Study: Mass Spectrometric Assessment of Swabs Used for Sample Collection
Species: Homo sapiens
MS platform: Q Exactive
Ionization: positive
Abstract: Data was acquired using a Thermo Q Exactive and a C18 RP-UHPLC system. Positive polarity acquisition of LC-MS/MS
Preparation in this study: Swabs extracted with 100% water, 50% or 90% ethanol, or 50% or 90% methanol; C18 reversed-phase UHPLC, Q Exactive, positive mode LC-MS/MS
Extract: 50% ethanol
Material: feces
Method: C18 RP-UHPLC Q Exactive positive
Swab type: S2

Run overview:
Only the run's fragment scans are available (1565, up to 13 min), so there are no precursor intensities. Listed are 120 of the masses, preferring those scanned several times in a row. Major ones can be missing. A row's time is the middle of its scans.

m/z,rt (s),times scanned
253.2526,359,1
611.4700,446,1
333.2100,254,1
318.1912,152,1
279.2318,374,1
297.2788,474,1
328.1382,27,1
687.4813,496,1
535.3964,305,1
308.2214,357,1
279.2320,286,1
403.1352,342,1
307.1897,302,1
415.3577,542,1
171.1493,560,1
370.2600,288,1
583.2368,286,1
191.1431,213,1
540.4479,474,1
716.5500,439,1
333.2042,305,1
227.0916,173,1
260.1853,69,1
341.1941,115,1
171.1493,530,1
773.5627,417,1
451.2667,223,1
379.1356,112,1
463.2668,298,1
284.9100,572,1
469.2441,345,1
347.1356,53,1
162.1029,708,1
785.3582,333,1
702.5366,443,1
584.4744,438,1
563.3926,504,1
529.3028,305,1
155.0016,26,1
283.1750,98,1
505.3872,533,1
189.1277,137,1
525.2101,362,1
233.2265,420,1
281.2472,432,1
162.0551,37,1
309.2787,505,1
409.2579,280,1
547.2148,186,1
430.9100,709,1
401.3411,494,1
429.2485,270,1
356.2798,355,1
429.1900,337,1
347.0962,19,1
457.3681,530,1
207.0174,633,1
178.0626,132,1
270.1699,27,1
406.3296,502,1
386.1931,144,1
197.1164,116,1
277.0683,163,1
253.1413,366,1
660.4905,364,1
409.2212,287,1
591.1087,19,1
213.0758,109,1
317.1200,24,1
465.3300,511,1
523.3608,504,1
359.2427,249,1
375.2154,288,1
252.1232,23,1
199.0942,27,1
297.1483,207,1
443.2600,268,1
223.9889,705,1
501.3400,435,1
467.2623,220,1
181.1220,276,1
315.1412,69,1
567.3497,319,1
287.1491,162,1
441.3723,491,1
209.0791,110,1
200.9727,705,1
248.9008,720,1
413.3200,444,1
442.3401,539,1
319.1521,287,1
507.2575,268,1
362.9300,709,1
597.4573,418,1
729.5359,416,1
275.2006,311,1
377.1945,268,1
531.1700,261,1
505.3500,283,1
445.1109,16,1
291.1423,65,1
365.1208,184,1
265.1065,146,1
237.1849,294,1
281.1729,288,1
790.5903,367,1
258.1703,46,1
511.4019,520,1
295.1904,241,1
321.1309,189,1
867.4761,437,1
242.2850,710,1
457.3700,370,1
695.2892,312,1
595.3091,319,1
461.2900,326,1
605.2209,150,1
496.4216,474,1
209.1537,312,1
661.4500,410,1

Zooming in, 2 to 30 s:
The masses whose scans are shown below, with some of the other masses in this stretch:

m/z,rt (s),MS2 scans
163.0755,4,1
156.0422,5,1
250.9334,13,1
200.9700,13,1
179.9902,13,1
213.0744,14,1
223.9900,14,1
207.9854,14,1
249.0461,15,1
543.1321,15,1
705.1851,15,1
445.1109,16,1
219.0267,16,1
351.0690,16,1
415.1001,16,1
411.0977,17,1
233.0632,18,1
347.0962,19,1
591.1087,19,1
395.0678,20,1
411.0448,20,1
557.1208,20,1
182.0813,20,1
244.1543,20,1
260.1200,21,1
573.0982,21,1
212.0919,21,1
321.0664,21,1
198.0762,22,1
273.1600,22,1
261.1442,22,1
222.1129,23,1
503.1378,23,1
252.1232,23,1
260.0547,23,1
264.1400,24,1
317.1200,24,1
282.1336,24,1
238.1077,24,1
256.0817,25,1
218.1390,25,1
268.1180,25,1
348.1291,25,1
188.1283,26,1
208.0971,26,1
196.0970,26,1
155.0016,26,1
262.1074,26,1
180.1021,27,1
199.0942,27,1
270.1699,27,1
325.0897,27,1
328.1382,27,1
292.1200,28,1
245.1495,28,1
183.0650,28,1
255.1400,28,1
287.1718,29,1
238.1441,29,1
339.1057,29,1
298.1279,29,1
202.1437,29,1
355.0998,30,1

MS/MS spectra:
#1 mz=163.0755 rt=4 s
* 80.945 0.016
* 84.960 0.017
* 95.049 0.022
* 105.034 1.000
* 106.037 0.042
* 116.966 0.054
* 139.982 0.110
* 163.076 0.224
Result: The ion is C10H11O2+.
Peak assignments:
  105.034: C7H5O+
  163.076: C10H11O2+ (precursor)
Possible structures for C10H10O2 [M+H]+ (probability):
  Allyl benzoate, C=CCOC(=O)c1ccccc1, p=40%
  Benzoylacetone, CC(=O)CC(=O)c1ccccc1, p=17%
  none of these, p=43%

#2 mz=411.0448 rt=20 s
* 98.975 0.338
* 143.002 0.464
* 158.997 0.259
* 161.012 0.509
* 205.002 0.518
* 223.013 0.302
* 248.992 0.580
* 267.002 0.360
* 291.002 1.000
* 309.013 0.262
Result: Level 4: C10H21O13P2+.
Peak assignments:
  143.002: C2H9O3P2+
  158.997: C2H9O4P2+
  161.012: C2H11O4P2+
  205.002: C3H11O6P2+
  223.013: C3H13O7P2+
  248.992: C4H11O8P2+
  267.002: C4H13O9P2+
  291.002: C6H13O9P2+
  309.013: C6H15O10P2+

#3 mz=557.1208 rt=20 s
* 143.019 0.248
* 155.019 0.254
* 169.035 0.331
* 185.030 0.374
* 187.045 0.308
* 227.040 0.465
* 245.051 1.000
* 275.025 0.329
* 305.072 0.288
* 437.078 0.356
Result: Tentative formulas, best first: C17H25N4O17+, score 0.28; C29H21N2O10+, score 0.09.

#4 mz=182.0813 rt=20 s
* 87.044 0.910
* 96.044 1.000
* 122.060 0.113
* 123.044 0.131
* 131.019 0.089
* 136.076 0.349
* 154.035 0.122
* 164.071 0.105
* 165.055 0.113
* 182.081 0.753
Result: The ion is C9H12NO3+.
Peak assignments:
  87.044: C4H7O2+
  96.044: C5H6NO+
  122.060: C7H8NO+
  123.044: C7H7O2+
  136.076: C8H10NO+
  164.071: C9H10NO2+
  165.055: C9H9O3+
  182.081: C9H12NO3+ (precursor)
Possible structures for C9H11NO3 [M+H]+ (probability):
  4-(4-oxo-1-pyridinyl)butanoic acid, O=C(O)CCCn1ccc(=O)cc1, p=6%
  4-(2-oxo-1-pyridinyl)butanoic acid, O=C(O)CCCn1ccccc1=O, p=4%
  O=C([O-])CCC[n+]1cccc(O)c1 (in silico), p=4%
  none of these, p=86%

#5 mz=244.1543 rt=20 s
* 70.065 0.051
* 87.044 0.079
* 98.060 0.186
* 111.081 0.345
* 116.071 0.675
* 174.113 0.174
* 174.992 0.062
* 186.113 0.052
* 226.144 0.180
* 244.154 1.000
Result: The ion is C12H22NO4+.
Peak assignments:
  70.065: C4H8N+
  87.044: C4H7O2+
  98.060: C5H8NO+
  111.081: C7H11O+
  116.071: C5H10NO2+
  174.113: C8H16NO3+
  186.113: C9H16NO3+
  226.144: C12H20NO3+
  244.154: C12H22NO4+ (precursor)

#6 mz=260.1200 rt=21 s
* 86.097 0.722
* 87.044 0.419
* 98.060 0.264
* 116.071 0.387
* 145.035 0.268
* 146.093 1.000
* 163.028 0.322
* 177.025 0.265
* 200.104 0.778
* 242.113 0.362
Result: Small ions: 146.093 C5H12N3O2+, 116.071 C5H10NO2+, 87.044 C4H7O2+.

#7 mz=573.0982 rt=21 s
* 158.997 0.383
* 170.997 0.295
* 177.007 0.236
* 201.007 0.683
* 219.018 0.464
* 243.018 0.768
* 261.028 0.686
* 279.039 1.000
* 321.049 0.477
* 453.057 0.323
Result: No annotation.

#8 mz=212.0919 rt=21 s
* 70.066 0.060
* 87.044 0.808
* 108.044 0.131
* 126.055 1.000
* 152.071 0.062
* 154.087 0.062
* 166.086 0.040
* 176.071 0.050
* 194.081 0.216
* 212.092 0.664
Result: Ion C10H14NO4+, likely [M+H]+ of C10H13NO4; structure open.
Peak assignments:
  70.066: C4H8N+
  87.044: C4H7O2+
  108.044: C6H6NO+
  126.055: C6H8NO2+
  152.071: C8H10NO2+
  154.087: C8H12NO2+
  166.086: C9H12NO2+
  176.071: C10H10NO2+
  194.081: C10H12NO3+
  212.092: C10H14NO4+ (precursor)
Possible structures for C10H13NO4 [M+H]+ (probability):
  4-(3-hydroxy-2-methyl-4-oxo-1-pyridinyl)butanoic acid, Cc1c(O)c(=O)ccn1CCCC(=O)O, p=12%
  4-[5-hydroxy-2-(hydroxymethyl)pyridin-1-ium-1-yl]butanoate, O=C([O-])CCC[n+]1cc(O)ccc1CO, p=4%
  none of these, p=84%

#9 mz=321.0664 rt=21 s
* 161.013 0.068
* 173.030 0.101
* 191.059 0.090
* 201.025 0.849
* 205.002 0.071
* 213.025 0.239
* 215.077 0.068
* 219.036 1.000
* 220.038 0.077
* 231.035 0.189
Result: Likely metal adduct ion.

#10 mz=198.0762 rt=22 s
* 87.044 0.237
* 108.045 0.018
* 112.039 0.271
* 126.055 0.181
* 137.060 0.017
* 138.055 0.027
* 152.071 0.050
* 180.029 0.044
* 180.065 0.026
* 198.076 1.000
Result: The ion is C9H12NO4+.
Peak assignments:
  87.044: C4H7O2+
  108.045: C6H6NO+
  112.039: C5H6NO2+
  126.055: C6H8NO2+
  137.060: C8H9O2+
  138.055: C7H8NO2+
  152.071: C8H10NO2+
  180.065: C9H10NO3+
  198.076: C9H12NO4+ (precursor)

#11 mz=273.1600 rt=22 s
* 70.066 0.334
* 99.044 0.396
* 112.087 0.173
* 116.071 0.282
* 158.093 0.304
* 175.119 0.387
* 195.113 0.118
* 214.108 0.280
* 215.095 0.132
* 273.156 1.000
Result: Mass differences fit C6H6 to 195.113. Small ions: 116.071 C5H10NO2+, 112.087 C5H10N3+, 99.044 C5H7O2+, 70.066 C4H8N+. Possible markers: 70.066 (proline immonium).

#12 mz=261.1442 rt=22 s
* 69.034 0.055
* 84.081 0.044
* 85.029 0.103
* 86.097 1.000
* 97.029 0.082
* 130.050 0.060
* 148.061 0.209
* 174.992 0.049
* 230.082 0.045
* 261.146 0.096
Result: C11H20N2O5, [M+H]+: Leu-Glu or an isomer (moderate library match). CC(C)CC(N)C(=O)NC(CCC(=O)O)C(=O)O Ambiguous: Isoleucylglutamate (CCC(C)C(N)C(=O)NC(CCC(=O)O)C(=O)O) fits too.
Peak assignments:
  84.081: C5H10N+
  85.029: C4H5O2+
  86.097: C5H12N+
  130.050: C5H8NO3+
  148.061: C5H10NO4+
  261.146: C11H21N2O5+ (precursor)

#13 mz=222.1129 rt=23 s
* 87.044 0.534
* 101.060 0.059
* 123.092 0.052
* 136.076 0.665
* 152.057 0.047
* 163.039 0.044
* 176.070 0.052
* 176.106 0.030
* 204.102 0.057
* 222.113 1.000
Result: Ion formula probably C12H16NO3+.
Peak assignments:
  87.044: C4H7O2+
  101.060: C5H9O2+
  136.076: C8H10NO+
  163.039: C9H7O3+
  176.070: C10H10NO2+
  204.102: C12H14NO2+
  222.113: C12H16NO3+ (precursor)

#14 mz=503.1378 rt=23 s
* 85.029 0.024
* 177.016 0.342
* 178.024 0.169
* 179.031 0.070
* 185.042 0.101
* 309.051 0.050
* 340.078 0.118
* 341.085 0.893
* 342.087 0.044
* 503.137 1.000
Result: Ion C19H28NaO14+, likely [M+Na]+ of C19H28O14; structure open. Class: Organooxygen compounds.
Peak assignments:
  177.016: C7H6NaO4+
  178.024: C7H7NaO4+•
  179.031: C7H8NaO4+
  185.042: C6H10NaO5+
  340.078: C13H17NaO9+•
  341.085: C13H18NaO9+
  503.137: C19H28NaO14+ (precursor)
Possible structures for C19H28O14 [M+Na]+ (probability):
  COc1cc(O)cc(OC2OC(CO)C(O)C(O)C2O)c1OC1OC(CO)C(O)C(O)C1O (in silico), p=11%
  COc1c(OC2OC(CO)C(O)C(O)C2O)ccc(OC2OC(CO)C(O)C(O)C2O)c1O (in silico), p=4%
  COc1cc(OC2OC(CO)C(O)C(O)C2O)cc(O)c1OC1OC(CO)C(O)C(O)C1O (in silico), p=4%
  none of these, p=81%

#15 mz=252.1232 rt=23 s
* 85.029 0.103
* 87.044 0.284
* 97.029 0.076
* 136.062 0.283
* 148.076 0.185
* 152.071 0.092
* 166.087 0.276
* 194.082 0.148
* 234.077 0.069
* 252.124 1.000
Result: The ion is C13H18NO4+.
Peak assignments:
  85.029: C4H5O2+
  87.044: C4H7O2+
  97.029: C5H5O2+
  148.076: C9H10NO+
  152.071: C8H10NO2+
  166.087: C9H12NO2+
  194.082: C10H12NO3+
  252.124: C13H18NO4+ (precursor)

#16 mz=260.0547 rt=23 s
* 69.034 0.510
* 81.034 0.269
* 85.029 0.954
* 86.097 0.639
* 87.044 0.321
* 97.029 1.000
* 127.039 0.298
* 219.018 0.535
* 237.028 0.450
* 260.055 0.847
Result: Small ions: 127.039 C6H7O3+, 97.029 C5H5O2+, 87.044 C4H7O2+, 85.029 C4H5O2+, 81.034 C5H5O+, 69.034 C4H5O+.

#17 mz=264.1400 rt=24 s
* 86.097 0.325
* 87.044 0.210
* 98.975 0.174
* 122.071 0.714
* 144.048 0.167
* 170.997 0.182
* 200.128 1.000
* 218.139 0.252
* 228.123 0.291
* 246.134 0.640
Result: Small ions: 86.097 C5H12N+. Possible markers: 86.097 (leucine or isoleucine immonium).

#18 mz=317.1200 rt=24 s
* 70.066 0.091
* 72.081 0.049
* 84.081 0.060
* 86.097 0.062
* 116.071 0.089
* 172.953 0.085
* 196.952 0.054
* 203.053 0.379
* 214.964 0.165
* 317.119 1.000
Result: Small ions: 116.071 C5H10NO2+, 86.097 C5H12N+, 84.081 C5H10N+, 72.081 C4H10N+, 70.066 C4H8N+. Possible markers: 86.097 (leucine or isoleucine immonium), 84.081 (lysine or pipecolate immonium), 70.066 (proline immonium).

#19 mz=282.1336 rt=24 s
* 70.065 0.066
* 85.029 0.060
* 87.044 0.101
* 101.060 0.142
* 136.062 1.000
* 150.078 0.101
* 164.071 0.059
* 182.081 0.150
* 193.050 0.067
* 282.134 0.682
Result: Ion formula probably C14H20NO5+. The call may need more than this one scan.

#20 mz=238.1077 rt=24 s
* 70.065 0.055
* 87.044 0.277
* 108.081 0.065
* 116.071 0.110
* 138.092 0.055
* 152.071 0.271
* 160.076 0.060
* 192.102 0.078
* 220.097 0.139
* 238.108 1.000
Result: Ion C12H16NO4+, likely [M+H]+ of C12H15NO4; structure open.
Peak assignments:
  70.065: C4H8N+
  87.044: C4H7O2+
  108.081: C7H10N+
  116.071: C5H10NO2+
  138.092: C8H12NO+
  152.071: C8H10NO2+
  160.076: C10H10NO+
  192.102: C11H14NO2+
  220.097: C12H14NO3+
  238.108: C12H16NO4+ (precursor)

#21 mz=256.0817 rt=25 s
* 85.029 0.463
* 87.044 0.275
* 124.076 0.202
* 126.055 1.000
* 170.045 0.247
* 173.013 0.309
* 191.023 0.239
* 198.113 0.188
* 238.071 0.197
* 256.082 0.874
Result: [M+H]+ of C11H13NO6; best candidate, uncertain: Diroximel, COC(=O)C=CC(=O)OCCN1C(=O)CCC1=O.
Peak assignments:
  85.029: C4H5O2+
  87.044: C4H7O2+
  124.076: C7H10NO+
  126.055: C6H8NO2+
  170.045: C7H8NO4+
  238.071: C11H12NO5+
  256.082: C11H14NO6+ (precursor)
Possible structures for C11H13NO6 [M+H]+ (probability):
  Diroximel, COC(=O)C=CC(=O)OCCN1C(=O)CCC1=O, p=58%
  COC(=O)C=CC(=O)OCC1NC(=O)CCC1=O, p=6%
  2-(3-hydroxy-2-methyl-4-oxo-1-pyridinyl)pentanedioic acid, Cc1c(O)c(=O)ccn1C(CCC(=O)O)C(=O)O, p=5%
  none of these, p=31%

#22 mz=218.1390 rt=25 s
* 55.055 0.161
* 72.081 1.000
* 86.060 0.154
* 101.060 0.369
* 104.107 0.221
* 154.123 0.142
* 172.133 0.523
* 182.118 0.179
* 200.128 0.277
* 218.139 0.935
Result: The ion is C10H20NO4+. Class: Carboxylic acids and derivatives.
Peak assignments:
  55.055: C4H7+
  72.081: C4H10N+
  86.060: C4H8NO+
  101.060: C5H9O2+
  104.107: C5H14NO+
  154.123: C9H16NO+
  172.133: C9H18NO2+
  182.118: C10H16NO2+
  200.128: C10H18NO3+
  218.139: C10H20NO4+ (precursor)

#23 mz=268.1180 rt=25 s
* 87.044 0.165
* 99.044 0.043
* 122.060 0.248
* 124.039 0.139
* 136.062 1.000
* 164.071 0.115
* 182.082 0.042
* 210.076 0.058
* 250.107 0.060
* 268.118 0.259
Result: Mass differences fit C6H10O4 to 122.060. Small ions: 136.062 C5H6N5+, 124.039 C6H6NO2+, 122.060 C7H8NO+, 87.044 C4H7O2+. Possible markers: 136.062 (protonated adenine).

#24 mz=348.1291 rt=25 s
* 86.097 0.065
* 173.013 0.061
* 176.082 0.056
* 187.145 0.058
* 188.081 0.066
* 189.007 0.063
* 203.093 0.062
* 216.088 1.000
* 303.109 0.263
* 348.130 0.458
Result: Tentatively Kinetin Riboside, OCC1OC(n2cnc3c(NCc4ccco4)ncnc32)C(O)C1O or a related isomer (C15H17N5O5, [M+H]+).
Peak assignments:
  86.097: C5H12N+
  176.082: C9H10N3O+
  188.081: C10H10N3O+
  216.088: C10H10N5O+
  303.109: C14H15N4O4+
  348.130: C15H18N5O5+ (precursor)
Possible structures for C15H17N5O5 [M+H]+ (probability):
  Kinetin Riboside, OCC1OC(n2cnc3c(NCc4ccco4)ncnc32)C(O)C1O, p=28%
  none of these, p=72%

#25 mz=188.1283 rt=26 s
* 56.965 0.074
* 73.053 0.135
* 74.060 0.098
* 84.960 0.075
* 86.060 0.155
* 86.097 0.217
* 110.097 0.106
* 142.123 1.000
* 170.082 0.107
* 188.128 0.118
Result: The ion is C9H18NO3+. Class: Carboxylic acids and derivatives.
Peak assignments:
  74.060: C3H8NO+
  86.060: C4H8NO+
  86.097: C5H12N+
  110.097: C7H12N+
  142.123: C8H16NO+
  188.128: C9H18NO3+ (precursor)
Possible structures for C9H19NO4 [M+H-H2O]+ (probability):
  CC(C)CC(NC(C)C(O)O)C(=O)O, p=15%
  CCC(C)C(NC(C)C(O)O)C(=O)O, p=3%
  none of these, p=82%

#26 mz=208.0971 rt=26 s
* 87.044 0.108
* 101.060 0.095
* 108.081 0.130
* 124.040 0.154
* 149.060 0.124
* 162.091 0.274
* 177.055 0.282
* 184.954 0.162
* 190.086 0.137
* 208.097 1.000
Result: Ion C11H14NO3+, likely [M+H]+ of C11H13NO3; structure open.
Peak assignments:
  87.044: C4H7O2+
  101.060: C5H9O2+
  108.081: C7H10N+
  124.040: C6H6NO2+
  149.060: C9H9O2+
  162.091: C10H12NO+
  177.055: C10H9O3+
  190.086: C11H12NO2+
  208.097: C11H14NO3+ (precursor)

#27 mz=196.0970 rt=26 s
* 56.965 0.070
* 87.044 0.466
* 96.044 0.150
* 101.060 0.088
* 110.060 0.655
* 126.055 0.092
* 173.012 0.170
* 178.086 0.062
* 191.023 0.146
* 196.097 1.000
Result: The ion is C10H14NO3+.
Peak assignments:
  87.044: C4H7O2+
  96.044: C5H6NO+
  101.060: C5H9O2+
  110.060: C6H8NO+
  126.055: C6H8NO2+
  178.086: C10H12NO2+
  196.097: C10H14NO3+ (precursor)

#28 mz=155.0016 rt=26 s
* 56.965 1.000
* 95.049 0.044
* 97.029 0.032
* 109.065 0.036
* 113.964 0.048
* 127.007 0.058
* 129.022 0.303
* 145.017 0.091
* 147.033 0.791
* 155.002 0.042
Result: Probably not a sample metabolite as such: calcium adduct ion, CaC5H7O3+.

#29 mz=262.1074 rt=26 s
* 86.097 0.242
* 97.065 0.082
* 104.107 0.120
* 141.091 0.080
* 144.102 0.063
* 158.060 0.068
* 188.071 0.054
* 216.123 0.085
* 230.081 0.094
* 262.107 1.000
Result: The ion is C14H16NO4+.
Peak assignments:
  97.065: C6H9O+
  141.091: C8H13O2+
  158.060: C10H8NO+
  188.071: C11H10NO2+
  230.081: C13H12NO3+
  262.107: C14H16NO4+ (precursor)

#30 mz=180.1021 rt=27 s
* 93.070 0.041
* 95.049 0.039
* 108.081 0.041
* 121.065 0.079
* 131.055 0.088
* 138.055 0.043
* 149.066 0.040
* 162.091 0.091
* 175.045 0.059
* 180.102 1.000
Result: The ion is C10H14NO2+.
Peak assignments:
  93.070: C7H9+
  95.049: C6H7O+
  108.081: C7H10N+
  121.065: C8H9O+
  138.055: C7H8NO2+
  162.091: C10H12NO+
  180.102: C10H14NO2+ (precursor)

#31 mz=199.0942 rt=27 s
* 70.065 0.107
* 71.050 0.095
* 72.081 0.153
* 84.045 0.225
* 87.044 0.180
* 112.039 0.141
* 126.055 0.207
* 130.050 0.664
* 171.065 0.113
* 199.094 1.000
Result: Small ions: 130.050 C5H8NO3+, 126.055 C6H8NO2+, 87.044 C4H7O2+, 71.050 C4H7O+, 70.065 C4H8N+. Possible markers: 70.065 (proline immonium).

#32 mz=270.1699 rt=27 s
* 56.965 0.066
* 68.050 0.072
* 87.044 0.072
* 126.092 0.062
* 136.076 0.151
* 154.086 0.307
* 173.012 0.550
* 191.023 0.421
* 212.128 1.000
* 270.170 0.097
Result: Small ions: 154.086 C8H12NO2+, 136.076 C8H10NO+, 126.092 C7H12NO+, 87.044 C4H7O2+, 68.050 C4H6N+. Possible markers: 136.076 (tyrosine immonium).

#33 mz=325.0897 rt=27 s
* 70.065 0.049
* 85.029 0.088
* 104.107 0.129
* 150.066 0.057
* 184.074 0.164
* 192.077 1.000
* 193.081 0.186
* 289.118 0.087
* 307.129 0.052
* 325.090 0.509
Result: Ion formula probably C13H18NaO8+.
Peak assignments:
  85.029: C4H5O2+
  325.090: C13H18NaO8+ (precursor)

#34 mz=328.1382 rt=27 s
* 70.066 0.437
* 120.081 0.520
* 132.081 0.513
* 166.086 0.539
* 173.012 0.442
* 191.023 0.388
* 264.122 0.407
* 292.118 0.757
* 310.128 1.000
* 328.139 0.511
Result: Ion C15H22NO7+, likely [M+H]+ of C15H21NO7; structure open.
Peak assignments:
  70.066: C4H8N+
  120.081: C8H10N+
  132.081: C9H10N+
  166.086: C9H12NO2+
  292.118: C15H18NO5+
  310.128: C15H20NO6+
  328.139: C15H22NO7+ (precursor)
Possible structures for C15H21NO7 [M+H]+ (probability):
  O=CC(NC(Cc1ccccc1)C(=O)O)C(O)C(O)C(O)CO, p=15%
  none of these, p=85%

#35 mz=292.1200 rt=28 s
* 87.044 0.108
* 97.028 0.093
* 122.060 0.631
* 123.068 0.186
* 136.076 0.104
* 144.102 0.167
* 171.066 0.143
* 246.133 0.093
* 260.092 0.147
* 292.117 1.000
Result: Small ions: 144.102 C7H14NO2+, 136.076 C8H10NO+, 122.060 C7H8NO+, 87.044 C4H7O2+. Possible markers: 136.076 (tyrosine immonium).

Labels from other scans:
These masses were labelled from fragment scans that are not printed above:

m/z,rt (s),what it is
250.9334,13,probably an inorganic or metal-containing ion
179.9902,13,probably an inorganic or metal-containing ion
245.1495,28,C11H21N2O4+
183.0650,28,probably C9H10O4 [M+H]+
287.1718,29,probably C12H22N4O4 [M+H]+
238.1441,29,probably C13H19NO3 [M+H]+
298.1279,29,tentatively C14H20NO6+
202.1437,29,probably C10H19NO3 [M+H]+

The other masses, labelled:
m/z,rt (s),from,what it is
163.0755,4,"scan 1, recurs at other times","C10H11O2+ (perhaps background, or a peak's tail)"
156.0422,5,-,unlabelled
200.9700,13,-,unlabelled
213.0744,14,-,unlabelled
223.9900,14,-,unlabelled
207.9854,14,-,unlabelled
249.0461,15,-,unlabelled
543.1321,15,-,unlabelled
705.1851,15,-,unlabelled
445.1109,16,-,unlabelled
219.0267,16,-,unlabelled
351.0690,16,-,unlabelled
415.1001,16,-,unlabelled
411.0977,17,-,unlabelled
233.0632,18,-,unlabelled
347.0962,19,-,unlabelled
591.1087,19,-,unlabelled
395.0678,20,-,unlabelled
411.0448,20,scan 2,C10H21O13P2+
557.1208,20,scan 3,unlabelled
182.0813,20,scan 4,C9H12NO3+
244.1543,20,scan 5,C12H22NO4+
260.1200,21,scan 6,unlabelled
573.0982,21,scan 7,unlabelled
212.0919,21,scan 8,probably C10H13NO4 [M+H]+
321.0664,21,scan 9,probably a metal adduct ion
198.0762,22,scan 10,C9H12NO4+
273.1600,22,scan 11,unlabelled
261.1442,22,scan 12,"tentatively Leu-Glu or an isomer, C11H20N2O5 [M+H]+"
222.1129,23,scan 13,tentatively C12H16NO3+
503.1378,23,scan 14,probably C19H28O14 [M+Na]+
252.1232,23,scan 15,C13H18NO4+
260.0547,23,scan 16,unlabelled
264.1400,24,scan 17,unlabelled
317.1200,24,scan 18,unlabelled
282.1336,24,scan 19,tentatively C14H20NO5+
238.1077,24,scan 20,probably C12H15NO4 [M+H]+
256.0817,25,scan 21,"tentatively Diroximel, C11H13NO6 [M+H]+"
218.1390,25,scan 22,C10H20NO4+
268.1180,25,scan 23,unlabelled
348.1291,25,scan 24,"tentatively Kinetin Riboside or an isomer, C15H17N5O5 [M+H]+"
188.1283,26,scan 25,C9H18NO3+
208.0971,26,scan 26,probably C11H13NO3 [M+H]+
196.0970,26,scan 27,C10H14NO3+
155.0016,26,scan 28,probably a calcium adduct ion
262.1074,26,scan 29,C14H16NO4+
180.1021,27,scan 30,C10H14NO2+
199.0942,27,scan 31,unlabelled
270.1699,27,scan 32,unlabelled
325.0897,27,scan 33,tentatively C13H18NaO8+
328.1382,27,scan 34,probably C15H21NO7 [M+H]+
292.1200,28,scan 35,unlabelled
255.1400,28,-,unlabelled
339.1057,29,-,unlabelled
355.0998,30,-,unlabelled